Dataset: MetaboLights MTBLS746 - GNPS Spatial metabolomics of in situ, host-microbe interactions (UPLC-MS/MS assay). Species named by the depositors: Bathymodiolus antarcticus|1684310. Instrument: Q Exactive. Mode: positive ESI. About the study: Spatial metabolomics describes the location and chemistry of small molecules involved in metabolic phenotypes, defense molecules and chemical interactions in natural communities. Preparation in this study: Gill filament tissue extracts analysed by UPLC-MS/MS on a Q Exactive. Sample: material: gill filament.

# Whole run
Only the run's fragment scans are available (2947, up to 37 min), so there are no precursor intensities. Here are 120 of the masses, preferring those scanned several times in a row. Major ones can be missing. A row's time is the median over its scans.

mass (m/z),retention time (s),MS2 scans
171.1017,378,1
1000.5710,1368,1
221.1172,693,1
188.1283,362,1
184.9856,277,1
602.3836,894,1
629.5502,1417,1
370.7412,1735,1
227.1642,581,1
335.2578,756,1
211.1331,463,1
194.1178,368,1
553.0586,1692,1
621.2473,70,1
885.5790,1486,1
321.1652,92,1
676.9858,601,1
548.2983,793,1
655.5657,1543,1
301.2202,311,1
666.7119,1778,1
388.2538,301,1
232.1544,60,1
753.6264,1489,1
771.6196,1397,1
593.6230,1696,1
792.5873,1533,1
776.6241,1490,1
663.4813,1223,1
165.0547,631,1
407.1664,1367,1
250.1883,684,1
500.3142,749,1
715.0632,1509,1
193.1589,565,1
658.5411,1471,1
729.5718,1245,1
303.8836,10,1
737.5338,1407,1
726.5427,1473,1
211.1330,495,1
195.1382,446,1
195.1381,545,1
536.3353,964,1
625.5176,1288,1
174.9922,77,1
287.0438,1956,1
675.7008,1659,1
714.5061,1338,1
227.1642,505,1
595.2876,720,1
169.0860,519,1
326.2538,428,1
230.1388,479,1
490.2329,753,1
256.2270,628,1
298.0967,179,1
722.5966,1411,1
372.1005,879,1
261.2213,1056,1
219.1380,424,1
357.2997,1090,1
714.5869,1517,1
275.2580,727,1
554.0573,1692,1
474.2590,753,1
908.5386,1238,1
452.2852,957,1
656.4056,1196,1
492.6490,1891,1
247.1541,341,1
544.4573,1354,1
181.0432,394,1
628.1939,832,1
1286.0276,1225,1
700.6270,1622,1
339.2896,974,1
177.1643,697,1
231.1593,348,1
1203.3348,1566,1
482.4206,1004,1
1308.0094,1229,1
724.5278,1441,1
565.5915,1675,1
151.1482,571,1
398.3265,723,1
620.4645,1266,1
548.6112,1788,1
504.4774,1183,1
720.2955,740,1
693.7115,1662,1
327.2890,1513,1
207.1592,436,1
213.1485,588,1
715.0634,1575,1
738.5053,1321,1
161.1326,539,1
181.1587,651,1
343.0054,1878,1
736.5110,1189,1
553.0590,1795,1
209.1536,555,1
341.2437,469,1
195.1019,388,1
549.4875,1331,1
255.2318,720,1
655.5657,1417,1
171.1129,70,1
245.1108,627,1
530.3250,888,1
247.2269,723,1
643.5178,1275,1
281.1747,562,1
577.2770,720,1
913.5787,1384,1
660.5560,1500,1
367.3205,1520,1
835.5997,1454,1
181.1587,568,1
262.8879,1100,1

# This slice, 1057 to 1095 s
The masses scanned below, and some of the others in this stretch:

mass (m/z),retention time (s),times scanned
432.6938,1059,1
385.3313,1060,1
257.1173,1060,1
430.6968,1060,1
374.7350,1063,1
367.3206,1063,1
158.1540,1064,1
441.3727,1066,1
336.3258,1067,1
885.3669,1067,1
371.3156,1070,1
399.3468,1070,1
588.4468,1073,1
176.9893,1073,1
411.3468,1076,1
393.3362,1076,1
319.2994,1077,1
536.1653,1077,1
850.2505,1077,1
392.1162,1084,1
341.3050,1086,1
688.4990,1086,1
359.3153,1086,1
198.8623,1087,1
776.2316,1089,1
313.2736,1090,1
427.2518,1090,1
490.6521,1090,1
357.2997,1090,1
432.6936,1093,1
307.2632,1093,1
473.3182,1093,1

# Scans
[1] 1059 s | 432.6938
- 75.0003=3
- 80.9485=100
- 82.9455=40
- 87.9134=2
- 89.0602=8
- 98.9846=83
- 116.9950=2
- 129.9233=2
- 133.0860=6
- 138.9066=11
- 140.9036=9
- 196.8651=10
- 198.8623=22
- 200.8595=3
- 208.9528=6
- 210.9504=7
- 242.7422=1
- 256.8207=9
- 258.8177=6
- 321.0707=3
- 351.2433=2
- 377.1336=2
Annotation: Likely inorganic or metal-containing ion.

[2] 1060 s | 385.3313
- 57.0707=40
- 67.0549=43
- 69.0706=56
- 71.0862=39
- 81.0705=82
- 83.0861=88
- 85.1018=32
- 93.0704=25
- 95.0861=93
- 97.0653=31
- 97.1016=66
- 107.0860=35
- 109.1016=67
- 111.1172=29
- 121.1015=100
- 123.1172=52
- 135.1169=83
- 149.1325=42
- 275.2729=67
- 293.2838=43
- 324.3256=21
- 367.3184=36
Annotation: C23H45O4+; most likely C23H44O4 as [M+H]+. No structure assigned.
Peak assignments: m/z 57.0707 C4H9+; m/z 67.0549 C5H7+; m/z 69.0706 C5H9+; m/z 71.0862 C5H11+; m/z 81.0705 C6H9+; m/z 83.0861 C6H11+; m/z 85.1018 C6H13+; m/z 93.0704 C7H9+; m/z 95.0861 C7H11+; m/z 97.0653 C6H9O+; m/z 97.1016 C7H13+; m/z 107.0860 C8H11+; m/z 109.1016 C8H13+; m/z 111.1172 C8H15+; m/z 121.1015 C9H13+; m/z 123.1172 C9H15+; m/z 135.1169 C10H15+; m/z 149.1325 C11H17+; m/z 293.2838 C20H37O+ (loss of C3H8O3)

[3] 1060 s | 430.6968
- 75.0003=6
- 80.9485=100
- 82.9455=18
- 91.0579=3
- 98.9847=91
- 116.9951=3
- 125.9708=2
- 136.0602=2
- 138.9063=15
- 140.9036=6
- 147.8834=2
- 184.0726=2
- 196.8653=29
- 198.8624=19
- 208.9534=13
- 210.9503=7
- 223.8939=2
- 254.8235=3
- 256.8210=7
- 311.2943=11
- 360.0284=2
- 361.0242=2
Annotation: Likely inorganic or metal-containing ion.

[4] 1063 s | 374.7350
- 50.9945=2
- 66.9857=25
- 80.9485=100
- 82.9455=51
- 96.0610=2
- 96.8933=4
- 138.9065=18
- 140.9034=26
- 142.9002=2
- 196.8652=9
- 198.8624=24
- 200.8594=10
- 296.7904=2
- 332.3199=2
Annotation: Likely inorganic or metal-containing ion.

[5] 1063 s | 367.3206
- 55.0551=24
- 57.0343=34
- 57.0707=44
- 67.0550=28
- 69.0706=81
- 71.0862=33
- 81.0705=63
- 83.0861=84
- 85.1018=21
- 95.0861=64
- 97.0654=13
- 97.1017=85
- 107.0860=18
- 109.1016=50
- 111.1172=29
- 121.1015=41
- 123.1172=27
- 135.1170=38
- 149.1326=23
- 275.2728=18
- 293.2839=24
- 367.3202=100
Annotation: Elutes with scan 2, and the two masses fit one molecule, C23H44O4, as [M+H]+ there and [M+H-H2O]+ here. That would make the ion C23H43O3+.
Peak assignments: m/z 55.0551 C4H7+; m/z 57.0343 C3H5O+; m/z 57.0707 C4H9+; m/z 67.0550 C5H7+; m/z 69.0706 C5H9+; m/z 71.0862 C5H11+; m/z 81.0705 C6H9+; m/z 83.0861 C6H11+; m/z 85.1018 C6H13+; m/z 95.0861 C7H11+; m/z 97.0654 C6H9O+; m/z 97.1017 C7H13+; m/z 107.0860 C8H11+; m/z 109.1016 C8H13+; m/z 111.1172 C8H15+; m/z 121.1015 C9H13+; m/z 123.1172 C9H15+; m/z 135.1170 C10H15+; m/z 149.1326 C11H17+; m/z 293.2839 C20H37O+ (loss of C3H6O2); m/z 367.3202 C23H43O3+ precursor

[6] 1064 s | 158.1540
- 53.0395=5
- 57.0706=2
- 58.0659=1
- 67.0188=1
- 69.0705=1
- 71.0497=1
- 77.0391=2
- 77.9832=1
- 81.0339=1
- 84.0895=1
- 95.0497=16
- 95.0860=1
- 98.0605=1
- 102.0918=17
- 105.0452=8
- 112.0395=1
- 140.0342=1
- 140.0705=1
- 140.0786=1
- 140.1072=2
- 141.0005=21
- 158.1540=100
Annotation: C9H20NO+; most likely C9H19NO as [M+H]+. No structure assigned.

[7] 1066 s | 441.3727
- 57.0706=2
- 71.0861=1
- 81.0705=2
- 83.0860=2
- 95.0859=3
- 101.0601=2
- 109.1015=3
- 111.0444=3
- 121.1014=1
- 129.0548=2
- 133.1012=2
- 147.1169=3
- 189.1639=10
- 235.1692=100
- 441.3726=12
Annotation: Composition C30H49O2+; not identified further.
Peak assignments: m/z 189.1639 C14H21+; m/z 235.1692 C15H23O2+; m/z 441.3726 C30H49O2+ precursor

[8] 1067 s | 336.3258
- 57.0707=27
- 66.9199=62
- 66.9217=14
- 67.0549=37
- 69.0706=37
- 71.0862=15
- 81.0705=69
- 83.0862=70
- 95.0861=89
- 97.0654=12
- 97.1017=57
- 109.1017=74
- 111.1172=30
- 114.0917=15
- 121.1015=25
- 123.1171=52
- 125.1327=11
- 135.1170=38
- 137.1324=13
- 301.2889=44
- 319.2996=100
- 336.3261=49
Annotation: C22H42NO+; most likely C22H41NO as [M+H]+. No structure assigned.
Peak assignments: m/z 57.0707 C4H9+; m/z 67.0549 C5H7+; m/z 69.0706 C5H9+; m/z 71.0862 C5H11+; m/z 81.0705 C6H9+; m/z 83.0862 C6H11+; m/z 95.0861 C7H11+; m/z 97.0654 C6H9O+; m/z 97.1017 C7H13+; m/z 109.1017 C8H13+; m/z 111.1172 C8H15+; m/z 114.0917 C6H12NO+; m/z 121.1015 C9H13+; m/z 123.1171 C9H15+; m/z 125.1327 C9H17+; m/z 135.1170 C10H15+; m/z 137.1324 C10H17+ (loss of C12H25NO); m/z 301.2889 C22H37+ (loss of H2O + NH3); m/z 319.2996 C22H39O+ (loss of NH3); m/z 336.3261 C22H42NO+ precursor

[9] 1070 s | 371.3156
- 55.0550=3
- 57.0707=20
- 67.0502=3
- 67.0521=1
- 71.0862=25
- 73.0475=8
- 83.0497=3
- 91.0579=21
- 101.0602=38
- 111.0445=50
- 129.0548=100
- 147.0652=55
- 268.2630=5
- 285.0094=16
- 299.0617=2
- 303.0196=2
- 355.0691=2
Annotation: Tentative: Di(2-ethylhexyl) adipate (C22H42O4, [M+H]+), CCCCC(CC)COC(=O)CCCCC(=O)OCC(CC)CCCC, or a close isomer. Belongs to Lipids and lipid-like molecules / Fatty Acyls.
Peak assignments: m/z 55.0550 C4H7+; m/z 57.0707 C4H9+; m/z 71.0862 C5H11+; m/z 83.0497 C5H7O+; m/z 101.0602 C5H9O2+; m/z 111.0445 C6H7O2+; m/z 129.0548 C6H9O3+; m/z 147.0652 C6H11O4+

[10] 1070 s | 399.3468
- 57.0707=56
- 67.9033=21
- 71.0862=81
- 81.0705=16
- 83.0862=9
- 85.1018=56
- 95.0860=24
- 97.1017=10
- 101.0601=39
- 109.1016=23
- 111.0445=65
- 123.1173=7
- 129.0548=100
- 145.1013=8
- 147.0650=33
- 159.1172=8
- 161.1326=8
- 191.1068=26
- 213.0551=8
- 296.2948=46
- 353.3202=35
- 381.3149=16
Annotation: C24H47O4+; most likely C24H46O4 as [M+H]+. No structure assigned. Likely class: Fatty Acyls.
Ranked candidates for C24H46O4 [M+H]+: 0.16 bis(7-methyloctyl) hexanedioate, CC(C)CCCCCCOC(=O)CCCCC(=O)OCCCCCCC(C)C; 0.03 dinonyl hexanedioate, CCCCCCCCCOC(=O)CCCCC(=O)OCCCCCCCCC; 0.81 none of these
Peak assignments: m/z 57.0707 C4H9+; m/z 71.0862 C5H11+; m/z 81.0705 C6H9+; m/z 83.0862 C6H11+; m/z 85.1018 C6H13+; m/z 95.0860 C7H11+; m/z 97.1017 C7H13+; m/z 101.0601 C5H9O2+; m/z 109.1016 C8H13+; m/z 111.0445 C6H7O2+; m/z 123.1173 C9H15+; m/z 129.0548 C6H9O3+; m/z 145.1013 C11H13+; m/z 147.0650 C6H11O4+; m/z 159.1172 C12H15+; m/z 161.1326 C12H17+

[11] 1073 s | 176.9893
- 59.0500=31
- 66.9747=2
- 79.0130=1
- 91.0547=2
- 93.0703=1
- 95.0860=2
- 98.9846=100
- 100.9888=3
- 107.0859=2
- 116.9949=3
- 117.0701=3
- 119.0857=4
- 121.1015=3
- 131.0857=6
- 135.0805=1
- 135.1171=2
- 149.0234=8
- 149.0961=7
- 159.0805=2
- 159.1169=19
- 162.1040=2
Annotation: Unassigned.

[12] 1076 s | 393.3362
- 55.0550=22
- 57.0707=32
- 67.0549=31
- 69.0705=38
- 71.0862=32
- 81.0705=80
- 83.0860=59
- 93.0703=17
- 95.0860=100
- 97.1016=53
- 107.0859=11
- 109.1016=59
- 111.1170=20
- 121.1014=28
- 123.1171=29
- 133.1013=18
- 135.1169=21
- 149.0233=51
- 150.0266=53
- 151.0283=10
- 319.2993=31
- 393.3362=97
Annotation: Composition C25H45O3+; not identified further. Likely class: Glycerolipids.
Peak assignments: m/z 55.0550 C4H7+; m/z 57.0707 C4H9+; m/z 67.0549 C5H7+; m/z 69.0705 C5H9+; m/z 71.0862 C5H11+; m/z 81.0705 C6H9+; m/z 83.0860 C6H11+; m/z 93.0703 C7H9+; m/z 95.0860 C7H11+; m/z 97.1016 C7H13+; m/z 107.0859 C8H11+; m/z 109.1016 C8H13+; m/z 111.1170 C8H15+; m/z 121.1014 C9H13+; m/z 123.1171 C9H15+; m/z 133.1013 C10H13+; m/z 135.1169 C10H15+; m/z 393.3362 C25H45O3+ precursor

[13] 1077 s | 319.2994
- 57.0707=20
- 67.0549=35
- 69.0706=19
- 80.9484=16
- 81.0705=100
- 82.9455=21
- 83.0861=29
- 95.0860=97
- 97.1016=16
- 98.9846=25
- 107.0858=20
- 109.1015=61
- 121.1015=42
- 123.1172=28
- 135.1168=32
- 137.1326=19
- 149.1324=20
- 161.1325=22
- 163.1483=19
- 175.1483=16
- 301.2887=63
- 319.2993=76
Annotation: C22H39O+; most likely C22H40O2 as [M+H-H2O]+. No structure assigned. Likely class: Fatty Acyls.
Peak assignments: m/z 57.0707 C4H9+; m/z 67.0549 C5H7+; m/z 69.0706 C5H9+; m/z 81.0705 C6H9+; m/z 83.0861 C6H11+; m/z 95.0860 C7H11+; m/z 97.1016 C7H13+; m/z 107.0858 C8H11+; m/z 109.1015 C8H13+; m/z 121.1015 C9H13+ (loss of C13H26O); m/z 123.1172 C9H15+ (loss of C13H24O); m/z 135.1168 C10H15+ (loss of C12H24O); m/z 137.1326 C10H17+ (loss of C12H22O); m/z 149.1324 C11H17+ (loss of C11H22O); m/z 161.1325 C12H17+ (loss of C10H22O); m/z 163.1483 C12H19+ (loss of C10H20O); m/z 175.1483 C13H19+ (loss of C9H20O); m/z 319.2993 C22H39O+ precursor

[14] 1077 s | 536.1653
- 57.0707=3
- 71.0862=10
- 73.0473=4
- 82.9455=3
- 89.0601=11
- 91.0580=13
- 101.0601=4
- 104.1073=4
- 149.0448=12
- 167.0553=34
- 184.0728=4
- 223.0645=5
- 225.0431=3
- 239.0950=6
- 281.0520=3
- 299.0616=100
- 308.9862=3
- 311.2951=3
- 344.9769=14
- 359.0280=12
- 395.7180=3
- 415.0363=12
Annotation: Likely siloxane background ion.

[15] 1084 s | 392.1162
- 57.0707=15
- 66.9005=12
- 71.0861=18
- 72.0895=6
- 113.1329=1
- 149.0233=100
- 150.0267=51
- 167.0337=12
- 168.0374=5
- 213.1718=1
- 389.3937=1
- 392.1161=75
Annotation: Small ions: 71.0861 C5H11+, 57.0707 C4H9+.

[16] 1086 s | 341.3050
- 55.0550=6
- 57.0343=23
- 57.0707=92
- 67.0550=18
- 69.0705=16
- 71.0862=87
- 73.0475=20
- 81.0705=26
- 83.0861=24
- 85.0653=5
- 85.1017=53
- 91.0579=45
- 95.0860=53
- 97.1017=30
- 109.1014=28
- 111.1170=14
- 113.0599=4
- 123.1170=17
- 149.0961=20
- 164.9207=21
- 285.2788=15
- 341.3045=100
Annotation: Composition C21H41O3+; not identified further. Likely class: Glycerolipids.
Peak assignments: m/z 55.0550 C4H7+; m/z 57.0343 C3H5O+; m/z 57.0707 C4H9+; m/z 67.0550 C5H7+; m/z 69.0705 C5H9+; m/z 71.0862 C5H11+; m/z 81.0705 C6H9+; m/z 83.0861 C6H11+; m/z 85.0653 C5H9O+; m/z 85.1017 C6H13+; m/z 95.0860 C7H11+; m/z 97.1017 C7H13+; m/z 109.1014 C8H13+; m/z 111.1170 C8H15+; m/z 113.0599 C6H9O2+; m/z 123.1170 C9H15+; m/z 149.0961 C10H13O+; m/z 285.2788 C18H37O2+ (loss of C3H4O); m/z 341.3045 C21H41O3+ precursor

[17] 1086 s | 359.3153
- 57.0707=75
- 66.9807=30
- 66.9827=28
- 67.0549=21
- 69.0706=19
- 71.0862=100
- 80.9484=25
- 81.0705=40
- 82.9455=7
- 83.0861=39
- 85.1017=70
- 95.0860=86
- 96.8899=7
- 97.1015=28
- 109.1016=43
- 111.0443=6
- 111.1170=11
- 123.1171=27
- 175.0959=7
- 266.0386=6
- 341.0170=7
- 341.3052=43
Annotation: Level 3: C21H42O4 | [M+H]+ | MG 18:0 or isomer. Compound class: monoacylglycerol.
Peak assignments: m/z 57.0707 C4H9+; m/z 67.0549 C5H7+; m/z 69.0706 C5H9+; m/z 71.0862 C5H11+; m/z 81.0705 C6H9+; m/z 83.0861 C6H11+; m/z 85.1017 C6H13+; m/z 95.0860 C7H11+; m/z 97.1015 C7H13+; m/z 109.1016 C8H13+; m/z 111.1170 C8H15+; m/z 123.1171 C9H15+; m/z 341.3052 C21H41O3+ (loss of H2O)

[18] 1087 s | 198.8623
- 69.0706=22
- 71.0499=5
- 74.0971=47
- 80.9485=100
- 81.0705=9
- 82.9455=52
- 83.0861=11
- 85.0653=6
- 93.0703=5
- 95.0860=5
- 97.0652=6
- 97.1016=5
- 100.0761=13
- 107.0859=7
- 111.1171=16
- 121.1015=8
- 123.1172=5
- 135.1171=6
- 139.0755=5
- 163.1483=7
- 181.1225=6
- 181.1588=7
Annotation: No annotation.

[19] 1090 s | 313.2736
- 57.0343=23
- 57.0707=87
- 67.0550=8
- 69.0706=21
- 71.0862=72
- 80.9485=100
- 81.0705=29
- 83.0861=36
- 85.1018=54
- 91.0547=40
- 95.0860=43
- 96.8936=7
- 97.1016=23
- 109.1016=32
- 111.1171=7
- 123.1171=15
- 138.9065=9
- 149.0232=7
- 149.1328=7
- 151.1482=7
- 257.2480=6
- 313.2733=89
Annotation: Composition C19H37O3+; not identified further.
Peak assignments: m/z 57.0343 C3H5O+; m/z 57.0707 C4H9+; m/z 67.0550 C5H7+; m/z 69.0706 C5H9+; m/z 71.0862 C5H11+; m/z 81.0705 C6H9+; m/z 83.0861 C6H11+; m/z 85.1018 C6H13+; m/z 91.0547 C7H7+; m/z 95.0860 C7H11+; m/z 97.1016 C7H13+; m/z 109.1016 C8H13+; m/z 111.1171 C8H15+; m/z 123.1171 C9H15+ (loss of C10H22O3); m/z 149.1328 C11H17+; m/z 151.1482 C11H19+ (loss of C8H18O3); m/z 257.2480 C16H33O2+ (loss of C3H4O); m/z 313.2733 C19H37O3+ precursor

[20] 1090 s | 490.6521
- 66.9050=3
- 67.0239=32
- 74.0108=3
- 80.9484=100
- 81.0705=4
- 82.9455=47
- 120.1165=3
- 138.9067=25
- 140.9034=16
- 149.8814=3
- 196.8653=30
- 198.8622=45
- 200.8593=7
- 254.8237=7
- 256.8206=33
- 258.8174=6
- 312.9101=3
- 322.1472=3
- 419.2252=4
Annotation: Likely inorganic or metal-containing ion.

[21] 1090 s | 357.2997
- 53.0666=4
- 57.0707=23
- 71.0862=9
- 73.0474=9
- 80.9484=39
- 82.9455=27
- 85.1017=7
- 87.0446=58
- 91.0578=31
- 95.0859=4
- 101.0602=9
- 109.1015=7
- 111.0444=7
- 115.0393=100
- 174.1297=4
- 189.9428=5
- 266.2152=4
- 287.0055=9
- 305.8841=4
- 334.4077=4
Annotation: Composition C21H41O4+; not identified further. Likely class: Fatty Acyls.
Peak assignments: m/z 57.0707 C4H9+; m/z 71.0862 C5H11+; m/z 85.1017 C6H13+; m/z 87.0446 C4H7O2+; m/z 95.0859 C7H11+; m/z 101.0602 C5H9O2+; m/z 109.1015 C8H13+; m/z 111.0444 C6H7O2+; m/z 115.0393 C5H7O3+

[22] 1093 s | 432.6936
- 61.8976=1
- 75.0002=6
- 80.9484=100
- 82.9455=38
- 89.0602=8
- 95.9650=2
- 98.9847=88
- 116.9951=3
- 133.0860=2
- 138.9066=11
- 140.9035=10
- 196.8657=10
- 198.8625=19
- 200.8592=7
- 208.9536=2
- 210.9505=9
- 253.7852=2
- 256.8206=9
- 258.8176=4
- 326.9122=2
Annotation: Likely inorganic or metal-containing ion.

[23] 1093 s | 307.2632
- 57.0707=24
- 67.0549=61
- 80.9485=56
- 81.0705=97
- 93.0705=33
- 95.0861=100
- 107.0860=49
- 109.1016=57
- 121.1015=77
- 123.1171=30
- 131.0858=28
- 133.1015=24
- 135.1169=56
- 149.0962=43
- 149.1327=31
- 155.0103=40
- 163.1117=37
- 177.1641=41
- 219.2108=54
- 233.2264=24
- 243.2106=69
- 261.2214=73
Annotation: Tentative: FA 18:3 ethyl ester (C20H34O2, [M+H]+). Class: fatty acid ester.
Peak assignments: m/z 81.0705 C6H9+; m/z 93.0705 C7H9+; m/z 95.0861 C7H11+; m/z 107.0860 C8H11+; m/z 109.1016 C8H13+ (loss of C12H22O2); m/z 121.1015 C9H13+ (loss of C11H22O2); m/z 123.1171 C9H15+ (loss of C11H20O2); m/z 131.0858 C10H11+; m/z 133.1015 C10H13+ (loss of C10H22O2); m/z 135.1169 C10H15+ (loss of C10H20O2); m/z 149.0962 C10H13O+ (loss of C10H22O); m/z 149.1327 C11H17+ (loss of C9H18O2); m/z 163.1117 C11H15O+ (loss of C9H20O); m/z 177.1641 C13H21+ (loss of C7H14O2); m/z 219.2108 C16H27+ (loss of C4H8O2); m/z 233.2264 C17H29+ (loss of C3H6O2); m/z 243.2106 C18H27+; m/z 261.2214 C18H29O+ (loss of C2H6O)

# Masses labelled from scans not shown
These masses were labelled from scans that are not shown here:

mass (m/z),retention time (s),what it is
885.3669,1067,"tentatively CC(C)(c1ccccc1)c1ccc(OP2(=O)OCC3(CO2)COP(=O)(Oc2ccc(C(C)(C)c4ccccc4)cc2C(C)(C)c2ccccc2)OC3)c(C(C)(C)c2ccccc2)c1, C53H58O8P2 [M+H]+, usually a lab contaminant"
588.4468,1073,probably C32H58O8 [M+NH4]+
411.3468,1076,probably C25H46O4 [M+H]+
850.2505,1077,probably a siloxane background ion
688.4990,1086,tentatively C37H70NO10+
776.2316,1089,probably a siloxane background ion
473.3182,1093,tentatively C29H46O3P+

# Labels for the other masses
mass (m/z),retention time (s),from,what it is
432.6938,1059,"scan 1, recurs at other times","probably an inorganic or metal-containing ion (perhaps background, or a peak's tail)"
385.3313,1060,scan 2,probably C23H44O4 [M+H]+
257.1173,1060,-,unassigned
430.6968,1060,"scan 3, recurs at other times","probably an inorganic or metal-containing ion (perhaps background, or a peak's tail)"
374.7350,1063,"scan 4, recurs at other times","probably an inorganic or metal-containing ion (perhaps background, or a peak's tail)"
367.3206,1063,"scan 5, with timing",probably [M+H-H2O]+ of the molecule that gives 385.3313 (C23H44O4)
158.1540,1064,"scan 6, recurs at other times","probably C9H19NO [M+H]+ (perhaps background, or a peak's tail)"
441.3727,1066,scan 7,C30H49O2+
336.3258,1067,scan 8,probably C22H41NO [M+H]+
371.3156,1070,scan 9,"tentatively Di(2-ethylhexyl) adipate or an isomer, C22H42O4 [M+H]+, usually a lab contaminant"
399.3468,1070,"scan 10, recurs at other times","probably C24H46O4 [M+H]+ (perhaps background, or a peak's tail)"
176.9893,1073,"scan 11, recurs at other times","unassigned (perhaps background, or a peak's tail)"
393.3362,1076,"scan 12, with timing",probably [M+H-H2O]+ of the molecule that gives 411.3468 (C25H46O4)
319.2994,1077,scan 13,probably C22H40O2 [M+H-H2O]+
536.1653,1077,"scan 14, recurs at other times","probably a siloxane background ion (perhaps background, or a peak's tail)"
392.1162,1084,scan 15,unassigned
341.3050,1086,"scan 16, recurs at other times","C21H41O3+ (perhaps background, or a peak's tail)"
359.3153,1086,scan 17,"tentatively MG 18:0 or an isomer, C21H42O4 [M+H]+"
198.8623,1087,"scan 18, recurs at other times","unassigned (perhaps background, or a peak's tail)"
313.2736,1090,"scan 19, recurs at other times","C19H37O3+ (perhaps background, or a peak's tail)"
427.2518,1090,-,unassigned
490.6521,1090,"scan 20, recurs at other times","probably an inorganic or metal-containing ion (perhaps background, or a peak's tail)"
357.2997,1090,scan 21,C21H41O4+
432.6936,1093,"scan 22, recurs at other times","probably an inorganic or metal-containing ion (perhaps background, or a peak's tail)"
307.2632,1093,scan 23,"tentatively FA 18:3 ethyl ester or an isomer, C20H34O2 [M+H]+"

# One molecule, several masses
- At 1060 s, 2 masses probably come from one molecule, C23H44O4: 385.3313 [M+H]+ and 367.3206 [M+H-H2O]+.
- At 1076 s, 2 masses probably come from one molecule, C25H46O4: 411.3468 [M+H]+ and 393.3362 [M+H-H2O]+.